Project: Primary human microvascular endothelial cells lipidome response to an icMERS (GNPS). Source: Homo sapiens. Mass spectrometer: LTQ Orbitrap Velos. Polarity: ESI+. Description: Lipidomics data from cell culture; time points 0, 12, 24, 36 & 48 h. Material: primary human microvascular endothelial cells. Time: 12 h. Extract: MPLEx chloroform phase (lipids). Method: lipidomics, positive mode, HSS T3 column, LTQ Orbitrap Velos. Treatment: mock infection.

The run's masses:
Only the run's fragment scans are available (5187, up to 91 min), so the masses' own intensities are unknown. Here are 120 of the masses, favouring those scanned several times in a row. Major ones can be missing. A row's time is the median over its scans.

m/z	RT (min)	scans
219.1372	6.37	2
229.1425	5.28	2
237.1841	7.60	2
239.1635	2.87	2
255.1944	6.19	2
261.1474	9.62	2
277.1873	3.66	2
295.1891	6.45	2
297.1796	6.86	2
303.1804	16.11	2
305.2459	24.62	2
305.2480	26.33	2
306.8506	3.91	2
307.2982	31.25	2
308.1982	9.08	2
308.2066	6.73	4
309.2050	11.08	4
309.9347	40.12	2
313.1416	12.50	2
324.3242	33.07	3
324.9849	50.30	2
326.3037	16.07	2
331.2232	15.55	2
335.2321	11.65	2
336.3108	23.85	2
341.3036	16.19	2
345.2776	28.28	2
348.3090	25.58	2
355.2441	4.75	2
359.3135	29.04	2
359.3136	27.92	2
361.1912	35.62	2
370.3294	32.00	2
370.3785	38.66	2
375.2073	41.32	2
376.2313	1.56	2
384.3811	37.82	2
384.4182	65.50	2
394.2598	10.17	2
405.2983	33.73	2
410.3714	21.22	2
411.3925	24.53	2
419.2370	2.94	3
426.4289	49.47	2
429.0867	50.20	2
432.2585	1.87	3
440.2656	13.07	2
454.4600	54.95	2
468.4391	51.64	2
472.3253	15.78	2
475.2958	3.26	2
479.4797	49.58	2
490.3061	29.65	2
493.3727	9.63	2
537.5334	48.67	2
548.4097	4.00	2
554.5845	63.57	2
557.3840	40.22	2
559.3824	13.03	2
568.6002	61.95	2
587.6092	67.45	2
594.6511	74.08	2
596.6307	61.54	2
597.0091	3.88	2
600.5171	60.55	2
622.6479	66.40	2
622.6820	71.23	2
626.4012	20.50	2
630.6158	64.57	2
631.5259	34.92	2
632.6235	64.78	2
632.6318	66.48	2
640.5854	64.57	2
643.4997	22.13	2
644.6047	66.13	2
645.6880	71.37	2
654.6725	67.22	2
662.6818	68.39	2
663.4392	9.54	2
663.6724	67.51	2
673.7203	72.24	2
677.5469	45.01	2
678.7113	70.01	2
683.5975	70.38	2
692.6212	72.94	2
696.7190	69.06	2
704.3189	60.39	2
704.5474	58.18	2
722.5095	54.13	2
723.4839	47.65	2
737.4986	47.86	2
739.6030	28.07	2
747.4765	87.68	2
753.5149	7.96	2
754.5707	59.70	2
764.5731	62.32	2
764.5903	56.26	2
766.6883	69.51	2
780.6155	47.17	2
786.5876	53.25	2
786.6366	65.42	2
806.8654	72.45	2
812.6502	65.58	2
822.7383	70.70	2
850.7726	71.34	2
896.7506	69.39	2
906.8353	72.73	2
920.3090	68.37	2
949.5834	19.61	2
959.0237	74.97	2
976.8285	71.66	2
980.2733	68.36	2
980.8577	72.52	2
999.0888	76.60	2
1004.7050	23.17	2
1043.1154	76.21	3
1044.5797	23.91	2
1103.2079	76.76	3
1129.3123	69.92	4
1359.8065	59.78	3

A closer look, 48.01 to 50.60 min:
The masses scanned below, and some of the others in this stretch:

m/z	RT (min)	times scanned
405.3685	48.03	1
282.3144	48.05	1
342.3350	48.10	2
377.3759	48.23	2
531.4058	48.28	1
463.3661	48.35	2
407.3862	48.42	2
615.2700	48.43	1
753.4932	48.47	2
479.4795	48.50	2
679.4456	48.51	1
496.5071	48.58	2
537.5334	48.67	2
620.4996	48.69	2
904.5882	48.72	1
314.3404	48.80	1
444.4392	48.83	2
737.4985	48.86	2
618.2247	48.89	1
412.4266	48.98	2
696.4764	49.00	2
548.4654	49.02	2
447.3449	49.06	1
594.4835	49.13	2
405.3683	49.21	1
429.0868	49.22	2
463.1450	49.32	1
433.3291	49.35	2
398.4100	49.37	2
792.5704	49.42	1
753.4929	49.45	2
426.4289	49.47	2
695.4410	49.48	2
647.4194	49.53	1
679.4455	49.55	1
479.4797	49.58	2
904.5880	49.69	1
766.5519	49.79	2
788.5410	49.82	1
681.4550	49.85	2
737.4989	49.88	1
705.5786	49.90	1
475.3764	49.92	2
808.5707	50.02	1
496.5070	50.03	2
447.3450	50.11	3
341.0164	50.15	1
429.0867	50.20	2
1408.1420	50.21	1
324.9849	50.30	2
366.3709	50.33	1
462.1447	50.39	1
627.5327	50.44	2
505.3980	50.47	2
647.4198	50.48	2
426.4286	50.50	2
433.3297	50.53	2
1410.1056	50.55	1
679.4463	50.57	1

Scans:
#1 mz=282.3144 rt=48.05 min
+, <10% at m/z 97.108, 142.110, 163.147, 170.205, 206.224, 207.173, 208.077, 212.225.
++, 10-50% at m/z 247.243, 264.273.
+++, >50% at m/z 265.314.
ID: Tentative composition C19H40N+. Some main peaks are unassigned, so the spectrum may be mixed.

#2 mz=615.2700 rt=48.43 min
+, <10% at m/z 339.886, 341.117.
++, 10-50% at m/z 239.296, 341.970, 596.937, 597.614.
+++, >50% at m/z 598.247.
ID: Formula candidates: C32H43N2O8S+, score 0.31; C35H40ClN4O4+, score 0.12.

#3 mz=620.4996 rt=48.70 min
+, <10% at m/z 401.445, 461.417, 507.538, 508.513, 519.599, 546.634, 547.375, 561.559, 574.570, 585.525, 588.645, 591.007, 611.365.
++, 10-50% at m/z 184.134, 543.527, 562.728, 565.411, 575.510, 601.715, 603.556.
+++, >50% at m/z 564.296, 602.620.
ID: The ion is C34H71NO6P+. A better scan would help confirm this. Some main peaks are unassigned, so the spectrum may be mixed.

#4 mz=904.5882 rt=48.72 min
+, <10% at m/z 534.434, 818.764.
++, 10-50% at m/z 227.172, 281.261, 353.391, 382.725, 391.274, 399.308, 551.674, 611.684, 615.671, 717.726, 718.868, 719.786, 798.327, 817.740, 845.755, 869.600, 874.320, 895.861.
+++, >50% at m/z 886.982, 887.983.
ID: Tentative composition C47H87NO13P+. Some main peaks are unassigned, so the spectrum may be mixed.

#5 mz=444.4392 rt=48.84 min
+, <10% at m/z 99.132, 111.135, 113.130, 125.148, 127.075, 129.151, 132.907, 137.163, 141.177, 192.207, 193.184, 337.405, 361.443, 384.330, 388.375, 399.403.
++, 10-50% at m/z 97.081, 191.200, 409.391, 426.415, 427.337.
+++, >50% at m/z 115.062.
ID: Tentative composition C27H58NO3+.

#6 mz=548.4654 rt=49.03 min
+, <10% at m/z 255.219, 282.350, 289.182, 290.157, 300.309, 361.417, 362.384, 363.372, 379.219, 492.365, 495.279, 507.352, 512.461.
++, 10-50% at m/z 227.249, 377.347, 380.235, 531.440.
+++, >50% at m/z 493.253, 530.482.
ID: Tentative composition C34H62NO4+. A better scan would help confirm this. Some main peaks are unassigned, so the spectrum may be mixed.

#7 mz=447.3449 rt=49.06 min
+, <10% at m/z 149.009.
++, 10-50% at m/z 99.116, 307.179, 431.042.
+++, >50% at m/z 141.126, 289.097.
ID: Tentative composition C28H47O4+. Some main peaks are unassigned, so the spectrum may be mixed.

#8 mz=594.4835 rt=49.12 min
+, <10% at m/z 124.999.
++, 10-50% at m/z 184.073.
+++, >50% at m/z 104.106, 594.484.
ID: The ion is C32H69NO6P+. Class: Glycerophospholipids.
Peak formulas, by exact mass: m/z 104.106 C5H14NO+; m/z 124.999 C2H6O4P+; m/z 184.073 C5H15NO4P+; m/z 594.484 precursor

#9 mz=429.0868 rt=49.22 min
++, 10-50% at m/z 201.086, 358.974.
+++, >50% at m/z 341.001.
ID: Likely siloxane background ion. A better scan would help confirm this.

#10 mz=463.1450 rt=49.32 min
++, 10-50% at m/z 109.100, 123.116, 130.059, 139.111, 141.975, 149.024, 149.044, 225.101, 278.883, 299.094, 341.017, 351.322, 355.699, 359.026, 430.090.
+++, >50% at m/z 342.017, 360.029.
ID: Fragments with one fitting formula: 123.116 C9H15+, 109.100 C8H13+.

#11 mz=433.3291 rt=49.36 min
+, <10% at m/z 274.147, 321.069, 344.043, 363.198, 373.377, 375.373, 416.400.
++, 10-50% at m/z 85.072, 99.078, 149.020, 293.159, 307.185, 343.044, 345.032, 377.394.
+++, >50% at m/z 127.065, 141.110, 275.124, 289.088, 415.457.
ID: The ion is C27H45O4+. A better scan would help confirm this.

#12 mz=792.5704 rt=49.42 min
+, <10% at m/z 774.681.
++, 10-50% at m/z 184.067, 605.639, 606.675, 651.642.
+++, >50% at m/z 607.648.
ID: The ion is C42H83NO10P+. A better scan would help confirm this. Some main peaks are unassigned, so the spectrum may be mixed.

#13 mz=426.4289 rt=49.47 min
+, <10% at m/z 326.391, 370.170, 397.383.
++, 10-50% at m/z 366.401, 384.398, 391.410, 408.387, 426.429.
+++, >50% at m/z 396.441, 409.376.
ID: The ion is C27H56NO2+. A better scan would help confirm this. Some main peaks are unassigned, so the spectrum may be mixed.

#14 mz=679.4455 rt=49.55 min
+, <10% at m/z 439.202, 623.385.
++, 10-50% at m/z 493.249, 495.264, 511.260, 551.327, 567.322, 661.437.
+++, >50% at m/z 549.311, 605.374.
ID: Mass differences fit H2O to 661.437. Formula candidates: C42H64O5P+, score 0.46; C32H63N4O11+, score 0.16.

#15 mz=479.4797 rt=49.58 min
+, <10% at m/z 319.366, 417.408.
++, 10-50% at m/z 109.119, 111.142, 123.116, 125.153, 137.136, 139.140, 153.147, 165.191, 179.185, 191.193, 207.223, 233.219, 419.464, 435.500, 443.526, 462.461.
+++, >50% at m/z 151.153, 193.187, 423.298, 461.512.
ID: Tentative composition C32H63O2+. A better scan would help confirm this. Some main peaks are unassigned, so the spectrum may be mixed.

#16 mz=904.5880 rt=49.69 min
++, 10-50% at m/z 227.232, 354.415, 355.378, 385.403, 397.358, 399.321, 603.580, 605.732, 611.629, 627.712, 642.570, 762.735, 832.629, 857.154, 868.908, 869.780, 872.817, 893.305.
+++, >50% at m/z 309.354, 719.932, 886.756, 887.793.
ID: Tentative composition C47H87NO13P+. Some main peaks are unassigned, so the spectrum may be mixed.

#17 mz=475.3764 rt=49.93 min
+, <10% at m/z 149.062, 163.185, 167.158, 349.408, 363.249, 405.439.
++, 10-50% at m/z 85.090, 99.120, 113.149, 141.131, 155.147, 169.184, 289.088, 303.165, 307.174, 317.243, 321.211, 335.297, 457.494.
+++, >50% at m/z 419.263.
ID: Tentative composition C30H51O4+. A better scan would help confirm this. Some main peaks are unassigned, so the spectrum may be mixed.

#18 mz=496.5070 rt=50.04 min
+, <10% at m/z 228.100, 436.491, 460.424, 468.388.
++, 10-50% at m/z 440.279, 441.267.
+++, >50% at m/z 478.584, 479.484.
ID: Tentative composition C32H66NO2+.

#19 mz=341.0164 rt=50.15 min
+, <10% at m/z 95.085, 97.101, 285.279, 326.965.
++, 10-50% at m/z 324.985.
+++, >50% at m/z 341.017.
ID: Fragments with one fitting formula: 97.101 C7H13+, 95.085 C7H11+. Formula candidates: C14H14ClN2O2S2+, score 0.19; C10H15O9P2+, score 0.11.

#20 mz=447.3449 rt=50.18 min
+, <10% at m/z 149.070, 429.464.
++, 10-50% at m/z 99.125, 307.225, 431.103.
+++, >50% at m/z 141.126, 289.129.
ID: Tentative composition C28H47O4+. Some main peaks are unassigned, so the spectrum may be mixed.

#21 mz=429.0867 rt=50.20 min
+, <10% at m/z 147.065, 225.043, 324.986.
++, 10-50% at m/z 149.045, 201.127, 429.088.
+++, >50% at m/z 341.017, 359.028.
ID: Likely siloxane background ion.

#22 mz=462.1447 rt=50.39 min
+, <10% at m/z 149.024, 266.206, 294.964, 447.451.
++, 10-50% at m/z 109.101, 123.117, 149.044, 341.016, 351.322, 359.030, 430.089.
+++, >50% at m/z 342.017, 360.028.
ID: Fragments with one fitting formula: 123.117 C9H15+, 109.101 C8H13+.

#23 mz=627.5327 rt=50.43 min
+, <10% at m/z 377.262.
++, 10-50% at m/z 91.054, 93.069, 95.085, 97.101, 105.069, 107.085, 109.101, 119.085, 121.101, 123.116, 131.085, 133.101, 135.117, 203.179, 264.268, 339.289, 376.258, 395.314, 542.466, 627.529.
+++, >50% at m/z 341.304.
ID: Tentative composition C41H71O4+. Class: Glycerolipids.
Peak formulas, by exact mass: m/z 91.054 C7H7+; m/z 93.069 C7H9+; m/z 95.085 C7H11+; m/z 97.101 C7H13+; m/z 105.069 C8H9+; m/z 107.085 C8H11+; m/z 109.101 C8H13+; m/z 119.085 C9H11+; m/z 121.101 C9H13+; m/z 123.116 C9H15+; m/z 131.085 C10H11+; m/z 133.101 C10H13+; m/z 135.117 C10H15+; m/z 203.179 C15H23+; m/z 339.289 C21H39O3+; m/z 341.304 C21H41O3+; m/z 376.258 C23H36O4+•; m/z 395.314 C24H43O4+; m/z 542.466 C36H62O3+•; m/z 627.529 precursor

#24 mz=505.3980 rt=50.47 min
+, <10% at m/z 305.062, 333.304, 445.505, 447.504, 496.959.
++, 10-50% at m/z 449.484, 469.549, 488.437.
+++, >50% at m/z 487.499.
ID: Tentative composition C30H53N2O4+. A better scan would help confirm this. Some main peaks are unassigned, so the spectrum may be mixed.

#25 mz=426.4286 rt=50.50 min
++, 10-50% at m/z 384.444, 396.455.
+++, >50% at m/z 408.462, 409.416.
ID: The ion is C27H56NO2+. A better scan would help confirm this. Some main peaks are unassigned, so the spectrum may be mixed.

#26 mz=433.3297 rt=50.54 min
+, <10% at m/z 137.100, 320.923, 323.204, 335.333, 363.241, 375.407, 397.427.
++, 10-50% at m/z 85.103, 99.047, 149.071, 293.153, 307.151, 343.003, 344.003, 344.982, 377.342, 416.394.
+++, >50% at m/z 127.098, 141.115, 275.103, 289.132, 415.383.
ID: Tentative composition C27H45O4+. A better scan would help confirm this. Some main peaks are unassigned, so the spectrum may be mixed.

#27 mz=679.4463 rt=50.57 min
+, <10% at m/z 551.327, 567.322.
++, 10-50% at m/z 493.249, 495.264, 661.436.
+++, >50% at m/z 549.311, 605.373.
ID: Mass differences fit H2O to 661.436. Formula candidates: C42H64O5P+, score 0.43; C32H63N4O11+, score 0.15.

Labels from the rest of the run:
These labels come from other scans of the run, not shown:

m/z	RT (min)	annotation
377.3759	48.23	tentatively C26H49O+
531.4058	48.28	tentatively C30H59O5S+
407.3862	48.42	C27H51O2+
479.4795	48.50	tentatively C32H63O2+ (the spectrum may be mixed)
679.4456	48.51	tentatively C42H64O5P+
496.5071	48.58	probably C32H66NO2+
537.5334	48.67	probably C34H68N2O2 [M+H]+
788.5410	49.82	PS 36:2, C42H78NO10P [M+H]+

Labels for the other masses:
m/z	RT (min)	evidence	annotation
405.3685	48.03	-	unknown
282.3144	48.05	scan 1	tentatively C19H40N+ (the spectrum may be mixed)
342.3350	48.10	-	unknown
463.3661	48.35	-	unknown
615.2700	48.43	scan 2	unknown
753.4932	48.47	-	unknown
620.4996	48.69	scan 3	probably C34H71NO6P+ (the spectrum may be mixed)
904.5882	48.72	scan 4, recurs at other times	tentatively C47H87NO13P+ (the spectrum may be mixed) (perhaps background, or a peak's tail)
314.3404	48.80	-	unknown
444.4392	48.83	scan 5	tentatively C27H58NO3+
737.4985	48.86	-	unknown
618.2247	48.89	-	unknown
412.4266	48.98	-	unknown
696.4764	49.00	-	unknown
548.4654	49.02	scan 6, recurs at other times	tentatively C34H62NO4+ (the spectrum may be mixed) (perhaps background, or a peak's tail)
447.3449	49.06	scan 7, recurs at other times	tentatively C28H47O4+ (the spectrum may be mixed) (perhaps background, or a peak's tail)
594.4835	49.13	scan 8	C32H69NO6P+
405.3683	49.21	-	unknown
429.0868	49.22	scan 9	probably a siloxane background ion
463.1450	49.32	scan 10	unknown
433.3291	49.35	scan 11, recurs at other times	probably C27H45O4+ (perhaps background, or a peak's tail)
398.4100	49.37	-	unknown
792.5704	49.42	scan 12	probably C42H83NO10P+ (the spectrum may be mixed)
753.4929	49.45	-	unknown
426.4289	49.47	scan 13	probably C27H56NO2+ (the spectrum may be mixed)
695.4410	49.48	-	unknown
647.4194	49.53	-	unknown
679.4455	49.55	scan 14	unknown
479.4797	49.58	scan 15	tentatively C32H63O2+ (the spectrum may be mixed)
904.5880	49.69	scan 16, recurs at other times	tentatively C47H87NO13P+ (the spectrum may be mixed) (perhaps background, or a peak's tail)
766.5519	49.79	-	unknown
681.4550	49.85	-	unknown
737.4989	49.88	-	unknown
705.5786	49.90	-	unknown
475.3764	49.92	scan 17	tentatively C30H51O4+ (the spectrum may be mixed)
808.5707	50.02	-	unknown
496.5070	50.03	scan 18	tentatively C32H66NO2+
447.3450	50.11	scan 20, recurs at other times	tentatively C28H47O4+ (the spectrum may be mixed) (perhaps background, or a peak's tail)
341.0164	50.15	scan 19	unknown
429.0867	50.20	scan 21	probably a siloxane background ion
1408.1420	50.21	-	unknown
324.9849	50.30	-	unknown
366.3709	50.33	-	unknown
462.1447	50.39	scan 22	unknown
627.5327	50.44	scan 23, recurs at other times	tentatively C41H71O4+ (perhaps background, or a peak's tail)
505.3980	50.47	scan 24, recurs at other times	tentatively C30H53N2O4+ (the spectrum may be mixed) (perhaps background, or a peak's tail)
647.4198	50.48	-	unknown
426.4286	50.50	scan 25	probably C27H56NO2+ (the spectrum may be mixed)
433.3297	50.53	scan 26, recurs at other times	tentatively C27H45O4+ (the spectrum may be mixed) (perhaps background, or a peak's tail)
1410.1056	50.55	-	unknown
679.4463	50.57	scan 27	unknown